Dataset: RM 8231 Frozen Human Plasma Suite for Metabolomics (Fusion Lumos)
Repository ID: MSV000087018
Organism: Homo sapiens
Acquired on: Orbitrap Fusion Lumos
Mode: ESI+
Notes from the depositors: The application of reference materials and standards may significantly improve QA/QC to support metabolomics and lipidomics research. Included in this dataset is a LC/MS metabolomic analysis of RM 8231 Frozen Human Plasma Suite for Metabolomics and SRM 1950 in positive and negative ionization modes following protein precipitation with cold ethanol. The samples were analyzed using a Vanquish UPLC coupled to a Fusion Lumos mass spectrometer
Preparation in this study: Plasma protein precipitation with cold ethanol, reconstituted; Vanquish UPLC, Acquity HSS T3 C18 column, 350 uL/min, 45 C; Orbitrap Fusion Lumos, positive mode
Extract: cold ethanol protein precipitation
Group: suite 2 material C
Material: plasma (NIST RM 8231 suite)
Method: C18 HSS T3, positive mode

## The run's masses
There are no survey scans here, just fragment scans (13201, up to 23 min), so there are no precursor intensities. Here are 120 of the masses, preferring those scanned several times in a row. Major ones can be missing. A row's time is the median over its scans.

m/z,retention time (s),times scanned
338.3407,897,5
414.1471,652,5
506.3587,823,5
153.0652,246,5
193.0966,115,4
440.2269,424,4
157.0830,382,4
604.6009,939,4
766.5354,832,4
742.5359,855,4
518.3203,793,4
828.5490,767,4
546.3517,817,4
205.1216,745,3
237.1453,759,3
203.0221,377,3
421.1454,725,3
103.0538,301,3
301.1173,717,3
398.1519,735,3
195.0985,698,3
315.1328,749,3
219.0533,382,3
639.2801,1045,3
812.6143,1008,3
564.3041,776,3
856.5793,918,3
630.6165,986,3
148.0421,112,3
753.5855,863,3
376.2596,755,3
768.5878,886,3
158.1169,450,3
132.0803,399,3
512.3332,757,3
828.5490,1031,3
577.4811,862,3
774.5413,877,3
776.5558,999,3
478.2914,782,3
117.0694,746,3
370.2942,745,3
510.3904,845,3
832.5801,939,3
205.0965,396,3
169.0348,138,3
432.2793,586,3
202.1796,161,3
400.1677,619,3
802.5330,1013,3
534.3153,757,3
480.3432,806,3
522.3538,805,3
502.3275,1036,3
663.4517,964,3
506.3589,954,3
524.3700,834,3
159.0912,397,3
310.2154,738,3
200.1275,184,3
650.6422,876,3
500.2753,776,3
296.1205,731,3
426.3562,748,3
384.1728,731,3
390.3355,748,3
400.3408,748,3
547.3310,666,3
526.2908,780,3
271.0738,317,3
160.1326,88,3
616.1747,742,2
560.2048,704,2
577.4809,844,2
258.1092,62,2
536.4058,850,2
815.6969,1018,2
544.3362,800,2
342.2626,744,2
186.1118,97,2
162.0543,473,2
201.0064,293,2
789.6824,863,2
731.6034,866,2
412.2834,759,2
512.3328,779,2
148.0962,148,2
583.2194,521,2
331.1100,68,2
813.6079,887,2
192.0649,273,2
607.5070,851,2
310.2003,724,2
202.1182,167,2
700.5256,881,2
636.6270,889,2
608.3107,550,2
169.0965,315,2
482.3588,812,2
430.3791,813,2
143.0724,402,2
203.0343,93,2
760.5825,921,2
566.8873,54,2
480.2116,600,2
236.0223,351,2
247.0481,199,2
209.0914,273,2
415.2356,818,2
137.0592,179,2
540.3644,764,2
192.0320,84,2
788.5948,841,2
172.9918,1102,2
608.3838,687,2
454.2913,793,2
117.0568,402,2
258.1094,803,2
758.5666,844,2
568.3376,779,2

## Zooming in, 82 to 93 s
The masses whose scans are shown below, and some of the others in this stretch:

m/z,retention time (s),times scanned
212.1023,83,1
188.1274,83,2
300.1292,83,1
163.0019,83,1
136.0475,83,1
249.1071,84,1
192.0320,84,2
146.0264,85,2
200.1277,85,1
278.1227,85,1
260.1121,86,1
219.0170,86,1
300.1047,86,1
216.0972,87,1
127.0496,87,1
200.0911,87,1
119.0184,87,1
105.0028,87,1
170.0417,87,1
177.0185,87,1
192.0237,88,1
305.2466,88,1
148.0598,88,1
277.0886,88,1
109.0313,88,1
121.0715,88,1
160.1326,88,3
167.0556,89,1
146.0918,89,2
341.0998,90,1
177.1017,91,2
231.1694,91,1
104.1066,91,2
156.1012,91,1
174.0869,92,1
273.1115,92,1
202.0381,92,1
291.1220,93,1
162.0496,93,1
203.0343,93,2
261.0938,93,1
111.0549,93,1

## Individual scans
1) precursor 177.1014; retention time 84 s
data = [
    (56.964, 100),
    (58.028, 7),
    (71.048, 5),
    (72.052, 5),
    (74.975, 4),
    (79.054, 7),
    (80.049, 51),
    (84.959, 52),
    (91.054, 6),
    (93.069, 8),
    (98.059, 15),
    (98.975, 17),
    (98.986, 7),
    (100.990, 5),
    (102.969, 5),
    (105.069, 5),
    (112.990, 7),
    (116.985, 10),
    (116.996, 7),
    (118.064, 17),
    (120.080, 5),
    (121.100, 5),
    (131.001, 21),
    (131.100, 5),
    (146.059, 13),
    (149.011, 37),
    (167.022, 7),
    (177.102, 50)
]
Composition C10H13N2O+; not identified further. Some main peaks are unassigned, so the spectrum may be mixed.

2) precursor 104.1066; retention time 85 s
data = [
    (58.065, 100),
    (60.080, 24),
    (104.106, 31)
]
Tentatively Choline, C[N+](C)(C)CCO or a related isomer (C5H14NO, [M]+). Likely class: Organonitrogen compounds.
Possible structures for C5H14NO [M]+ (probability):
Choline, C[N+](C)(C)CCO 0.46
other 0.54
Peak formulas, by exact mass:
58.065 C3H8N+ (loss of C2H6O)
60.080 C3H10N+ (loss of C2H4O)
104.106 precursor

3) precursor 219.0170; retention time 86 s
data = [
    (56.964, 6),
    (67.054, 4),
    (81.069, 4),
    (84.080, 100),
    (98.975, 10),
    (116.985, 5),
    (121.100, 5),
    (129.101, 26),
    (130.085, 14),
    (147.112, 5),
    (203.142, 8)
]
Unassigned.

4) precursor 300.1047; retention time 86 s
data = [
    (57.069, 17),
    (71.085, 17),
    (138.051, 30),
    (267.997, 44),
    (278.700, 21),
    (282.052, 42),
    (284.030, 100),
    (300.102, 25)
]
Composition C11H19NNaO7+; not identified further. Another ion of the same compound would help confirm this.

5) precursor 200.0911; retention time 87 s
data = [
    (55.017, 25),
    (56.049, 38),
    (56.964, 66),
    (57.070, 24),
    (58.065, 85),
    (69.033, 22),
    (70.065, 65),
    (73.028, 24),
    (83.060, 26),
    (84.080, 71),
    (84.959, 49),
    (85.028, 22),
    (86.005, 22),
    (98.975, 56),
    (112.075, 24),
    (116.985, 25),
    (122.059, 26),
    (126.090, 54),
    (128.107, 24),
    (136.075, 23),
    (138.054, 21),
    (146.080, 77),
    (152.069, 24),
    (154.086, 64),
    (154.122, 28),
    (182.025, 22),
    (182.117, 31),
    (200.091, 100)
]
Composition C9H14NO4+; not identified further.
Peak formulas, by exact mass:
55.017 C3H3O+ (loss of C6H11NO3)
56.049 C3H6N+ (loss of C6H8O4)
57.070 C4H9+ (loss of C5H5NO4)
58.065 C3H8N+ (loss of C6H6O4)
69.033 C4H5O+ (loss of C5H9NO3)
70.065 C4H8N+ (loss of C5H6O4)
73.028 C3H5O2+ (loss of C6H9NO2)
84.080 C5H10N+ (loss of C4H4O4)
85.028 C4H5O2+ (loss of C5H9NO2)
112.075 C6H10NO+ (loss of C3H4O3)
122.059 C7H8NO+ (loss of C2H6O3)
126.090 C7H12NO+ (loss of C2H2O3)
128.107 C7H14NO+ (loss of C2O3)
136.075 C8H10NO+ (loss of CH2O2 + H2O)
138.054 C7H8NO2+ (loss of C2H6O2)
146.080 C6H12NO3+ (loss of C3H2O)
152.069 C8H10NO2+ (loss of CH4O2)
154.086 C8H12NO2+ (loss of CH2O2)
200.091 precursor

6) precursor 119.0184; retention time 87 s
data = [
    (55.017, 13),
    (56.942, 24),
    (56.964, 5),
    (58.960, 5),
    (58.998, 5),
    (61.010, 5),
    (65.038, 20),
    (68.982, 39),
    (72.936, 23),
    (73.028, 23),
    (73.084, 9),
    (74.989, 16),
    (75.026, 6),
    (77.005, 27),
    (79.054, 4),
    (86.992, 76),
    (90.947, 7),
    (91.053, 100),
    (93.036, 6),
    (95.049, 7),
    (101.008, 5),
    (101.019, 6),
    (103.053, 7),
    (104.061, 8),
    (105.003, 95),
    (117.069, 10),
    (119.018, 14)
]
Probably not a sample metabolite as such: magnesium adduct ion, MgC2H7O4+.

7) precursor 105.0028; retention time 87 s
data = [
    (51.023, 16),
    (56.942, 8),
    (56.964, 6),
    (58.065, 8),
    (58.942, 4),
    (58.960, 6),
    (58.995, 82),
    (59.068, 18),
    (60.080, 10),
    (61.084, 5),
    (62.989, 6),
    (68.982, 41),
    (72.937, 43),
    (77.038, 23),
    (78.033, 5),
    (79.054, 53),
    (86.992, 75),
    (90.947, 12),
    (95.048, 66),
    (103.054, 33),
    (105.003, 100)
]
Mass differences fit H2O to 86.992, 2 H2O to 68.982.

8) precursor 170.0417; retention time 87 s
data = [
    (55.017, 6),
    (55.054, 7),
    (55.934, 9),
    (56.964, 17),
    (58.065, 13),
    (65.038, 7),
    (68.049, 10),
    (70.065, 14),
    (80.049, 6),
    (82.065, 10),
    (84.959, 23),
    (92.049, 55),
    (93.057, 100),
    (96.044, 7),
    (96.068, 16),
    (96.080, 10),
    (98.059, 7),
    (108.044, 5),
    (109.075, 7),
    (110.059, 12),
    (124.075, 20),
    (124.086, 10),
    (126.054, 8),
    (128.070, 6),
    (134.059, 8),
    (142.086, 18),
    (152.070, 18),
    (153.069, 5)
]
Composition C5H9NNaO4+; not identified further. Another ion of the same compound would help confirm this. Some main peaks are unassigned, so the spectrum may be mixed.

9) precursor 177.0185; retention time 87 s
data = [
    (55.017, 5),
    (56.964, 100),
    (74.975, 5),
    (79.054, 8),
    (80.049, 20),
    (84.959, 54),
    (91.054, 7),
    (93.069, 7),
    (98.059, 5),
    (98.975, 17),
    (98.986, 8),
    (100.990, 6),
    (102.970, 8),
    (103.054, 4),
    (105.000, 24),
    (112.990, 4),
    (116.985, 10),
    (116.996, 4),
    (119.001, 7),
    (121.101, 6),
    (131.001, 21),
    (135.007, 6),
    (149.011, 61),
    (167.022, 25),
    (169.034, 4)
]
Probably not a sample metabolite as such: calcium adduct ion, CaC4H8N3ONa+.

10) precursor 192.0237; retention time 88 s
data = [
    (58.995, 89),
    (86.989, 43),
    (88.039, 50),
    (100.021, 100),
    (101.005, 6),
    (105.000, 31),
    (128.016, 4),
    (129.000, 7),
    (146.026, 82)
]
Formula candidates: C6H11NO2PS+, score 0.23.

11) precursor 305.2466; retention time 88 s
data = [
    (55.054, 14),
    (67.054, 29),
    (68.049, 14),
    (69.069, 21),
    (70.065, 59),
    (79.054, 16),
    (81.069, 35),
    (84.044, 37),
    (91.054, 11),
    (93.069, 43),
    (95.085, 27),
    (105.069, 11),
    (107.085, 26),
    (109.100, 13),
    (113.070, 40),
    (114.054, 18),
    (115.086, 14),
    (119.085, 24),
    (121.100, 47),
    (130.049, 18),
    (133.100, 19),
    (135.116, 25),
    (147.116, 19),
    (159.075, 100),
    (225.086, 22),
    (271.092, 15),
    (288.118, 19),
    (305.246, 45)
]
Small ions: 147.116 C11H15+, 135.116 C10H15+, 133.100 C10H13+, 121.100 C9H13+, 119.085 C9H11+, 109.100 C8H13+, 107.085 C8H11+, 105.069 C8H9+, 95.085 C7H11+, 93.069 C7H9+, 91.054 C7H7+, 84.044 C4H6NO+, 81.069 C6H9+, 79.054 C6H7+, 70.065 C4H8N+, 69.069 C5H9+, 68.049 C4H6N+, 67.054 C5H7+, 55.054 C4H7+. Often a marker: 84.044 (glutamate or glutamine fragment), 70.065 (proline immonium); isomers are possible.

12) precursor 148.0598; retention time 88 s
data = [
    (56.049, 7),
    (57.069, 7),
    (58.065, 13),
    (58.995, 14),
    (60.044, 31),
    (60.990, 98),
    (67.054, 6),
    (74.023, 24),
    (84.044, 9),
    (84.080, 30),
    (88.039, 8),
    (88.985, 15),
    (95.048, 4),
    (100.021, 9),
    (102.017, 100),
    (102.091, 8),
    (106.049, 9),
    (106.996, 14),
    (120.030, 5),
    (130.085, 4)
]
Likely formula C5H9NO4 ([M+H]+, ion C5H10NO4+). Some main peaks are unassigned, so the spectrum may be mixed.

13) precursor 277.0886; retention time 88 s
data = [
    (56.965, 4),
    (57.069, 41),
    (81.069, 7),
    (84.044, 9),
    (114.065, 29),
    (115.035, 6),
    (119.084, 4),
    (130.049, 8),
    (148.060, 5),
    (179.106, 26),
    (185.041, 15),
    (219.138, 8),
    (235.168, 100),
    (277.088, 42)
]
Likely formula C9H18O8 ([M+Na]+, ion C9H18NaO8+).

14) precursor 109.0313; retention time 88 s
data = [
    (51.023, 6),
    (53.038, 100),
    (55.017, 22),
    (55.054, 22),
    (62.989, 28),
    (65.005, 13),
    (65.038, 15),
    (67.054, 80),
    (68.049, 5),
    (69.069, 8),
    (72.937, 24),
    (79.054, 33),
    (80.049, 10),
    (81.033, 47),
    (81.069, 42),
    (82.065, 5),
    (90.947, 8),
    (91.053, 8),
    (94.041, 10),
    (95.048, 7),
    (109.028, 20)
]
Mass differences fit C2H6O to 62.989.

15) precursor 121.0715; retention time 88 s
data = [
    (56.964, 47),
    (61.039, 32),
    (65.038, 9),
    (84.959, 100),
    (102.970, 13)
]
Tentative composition C2H9N4O2+. This spectrum alone may not be enough to confirm it. Some main peaks are unassigned, so the spectrum may be mixed.

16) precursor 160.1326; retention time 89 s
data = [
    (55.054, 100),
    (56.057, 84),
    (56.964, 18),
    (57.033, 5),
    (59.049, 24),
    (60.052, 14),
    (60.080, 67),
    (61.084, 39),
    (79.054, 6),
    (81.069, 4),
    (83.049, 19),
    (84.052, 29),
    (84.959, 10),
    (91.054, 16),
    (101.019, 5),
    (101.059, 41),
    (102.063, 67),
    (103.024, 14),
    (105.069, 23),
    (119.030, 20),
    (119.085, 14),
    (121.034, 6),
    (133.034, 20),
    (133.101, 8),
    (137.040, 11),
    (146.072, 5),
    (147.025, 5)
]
Composition C8H18NO2+; not identified further. Some main peaks are unassigned, so the spectrum may be mixed.

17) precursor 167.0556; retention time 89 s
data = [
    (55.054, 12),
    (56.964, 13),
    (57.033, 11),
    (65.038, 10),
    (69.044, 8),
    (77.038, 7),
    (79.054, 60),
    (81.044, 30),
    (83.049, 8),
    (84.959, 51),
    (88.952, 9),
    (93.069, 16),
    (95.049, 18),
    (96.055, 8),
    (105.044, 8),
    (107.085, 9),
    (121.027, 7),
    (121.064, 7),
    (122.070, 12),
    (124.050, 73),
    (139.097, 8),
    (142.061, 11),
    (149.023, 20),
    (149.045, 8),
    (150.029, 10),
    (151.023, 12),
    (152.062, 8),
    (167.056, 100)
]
Likely formula C6H6N4O2 ([M+H]+, ion C6H7N4O2+).

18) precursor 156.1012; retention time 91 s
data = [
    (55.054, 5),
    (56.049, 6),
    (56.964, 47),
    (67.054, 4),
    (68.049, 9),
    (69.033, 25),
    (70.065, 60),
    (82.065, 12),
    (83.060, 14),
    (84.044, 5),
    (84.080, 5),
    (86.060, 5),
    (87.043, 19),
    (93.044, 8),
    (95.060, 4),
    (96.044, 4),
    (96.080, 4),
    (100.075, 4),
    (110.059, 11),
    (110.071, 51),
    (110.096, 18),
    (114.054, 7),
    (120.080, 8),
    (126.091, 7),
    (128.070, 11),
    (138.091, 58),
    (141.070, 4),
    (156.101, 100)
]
Composition C8H14NO2+; not identified further.
Peak formulas, by exact mass:
55.054 C4H7+ (loss of C4H7NO2)
56.049 C3H6N+ (loss of C5H8O2)
67.054 C5H7+ (loss of C3H7NO2)
68.049 C4H6N+ (loss of C4H8O2)
69.033 C4H5O+ (loss of C4H9NO)
70.065 C4H8N+ (loss of C4H6O2)
82.065 C5H8N+ (loss of C3H6O2)
84.044 C4H6NO+ (loss of C4H8O)
84.080 C5H10N+ (loss of C3H4O2)
86.060 C4H8NO+ (loss of C4H6O)
87.043 C4H7O2+ (loss of C4H7N)
96.044 C5H6NO+ (loss of C3H8O)
96.080 C6H10N+ (loss of C2H4O2)
100.075 C5H10NO+ (loss of C3H4O)
110.059 C6H8NO+ (loss of C2H6O)
110.096 C7H12N+ (loss of CH2O2)
114.054 C5H8NO2+ (loss of C3H6)
120.080 C8H10N+ (loss of 2 H2O)
126.091 C7H12NO+ (loss of CH2O)
128.070 C6H10NO2+ (loss of C2H4)
138.091 C8H12NO+ (loss of H2O)
156.101 precursor

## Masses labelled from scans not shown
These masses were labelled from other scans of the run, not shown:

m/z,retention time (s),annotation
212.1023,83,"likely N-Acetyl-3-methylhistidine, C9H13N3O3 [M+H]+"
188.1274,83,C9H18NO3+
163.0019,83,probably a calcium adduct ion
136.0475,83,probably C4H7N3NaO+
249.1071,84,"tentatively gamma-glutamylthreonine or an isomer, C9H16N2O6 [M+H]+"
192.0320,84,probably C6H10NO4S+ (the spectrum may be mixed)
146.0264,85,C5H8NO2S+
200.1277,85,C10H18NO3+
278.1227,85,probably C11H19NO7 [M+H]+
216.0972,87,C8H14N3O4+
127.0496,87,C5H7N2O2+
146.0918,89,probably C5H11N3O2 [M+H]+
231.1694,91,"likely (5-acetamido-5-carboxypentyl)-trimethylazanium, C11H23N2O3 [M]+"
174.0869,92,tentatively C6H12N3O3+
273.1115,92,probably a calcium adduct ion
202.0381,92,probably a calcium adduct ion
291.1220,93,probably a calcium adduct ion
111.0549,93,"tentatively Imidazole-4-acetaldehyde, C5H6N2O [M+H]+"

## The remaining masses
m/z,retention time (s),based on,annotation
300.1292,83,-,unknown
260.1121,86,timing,probably [M+H-H2O]+ of the molecule that gives 278.1227 (C11H19NO7)
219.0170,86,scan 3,unknown
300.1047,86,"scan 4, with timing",probably [M+Na]+ of the molecule that gives 278.1227 (C11H19NO7)
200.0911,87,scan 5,C9H14NO4+
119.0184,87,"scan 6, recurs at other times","probably a magnesium adduct ion (perhaps background, or a peak's tail)"
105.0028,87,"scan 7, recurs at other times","unknown (perhaps background, or a peak's tail)"
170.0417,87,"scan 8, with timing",probably [M+Na]+ of the molecule that gives 148.0598 (C5H9NO4)
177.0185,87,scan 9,probably a calcium adduct ion
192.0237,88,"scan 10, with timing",probably [M+2Na-H]+ of the molecule that gives 148.0598 (C5H9NO4)
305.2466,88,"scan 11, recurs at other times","unknown (perhaps background, or a peak's tail)"
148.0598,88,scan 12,probably C5H9NO4 [M+H]+ (the spectrum may be mixed)
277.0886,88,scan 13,probably C9H18O8 [M+Na]+
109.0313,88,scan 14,unknown
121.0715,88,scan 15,tentatively C2H9N4O2+ (the spectrum may be mixed)
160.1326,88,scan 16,probably C8H18NO2+ (the spectrum may be mixed)
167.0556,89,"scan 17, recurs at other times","probably C6H6N4O2 [M+H]+ (perhaps background, or a peak's tail)"
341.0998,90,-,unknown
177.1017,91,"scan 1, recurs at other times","probably C10H13N2O+ (the spectrum may be mixed) (perhaps background, or a peak's tail)"
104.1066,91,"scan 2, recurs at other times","tentatively Choline or an isomer, C5H14NO [M]+ (perhaps background, or a peak's tail)"
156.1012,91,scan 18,C8H14NO2+
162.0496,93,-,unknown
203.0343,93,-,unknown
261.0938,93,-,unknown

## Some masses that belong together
- At 85 s, 3 masses probably come from one molecule, C11H19NO7: 278.1227 [M+H]+, 300.1047 [M+Na]+ and 260.1121 [M+H-H2O]+.
- At 88 s, 3 masses probably come from one molecule, C5H9NO4: 148.0598 [M+H]+, 170.0417 [M+Na]+ and 192.0237 [M+2Na-H]+.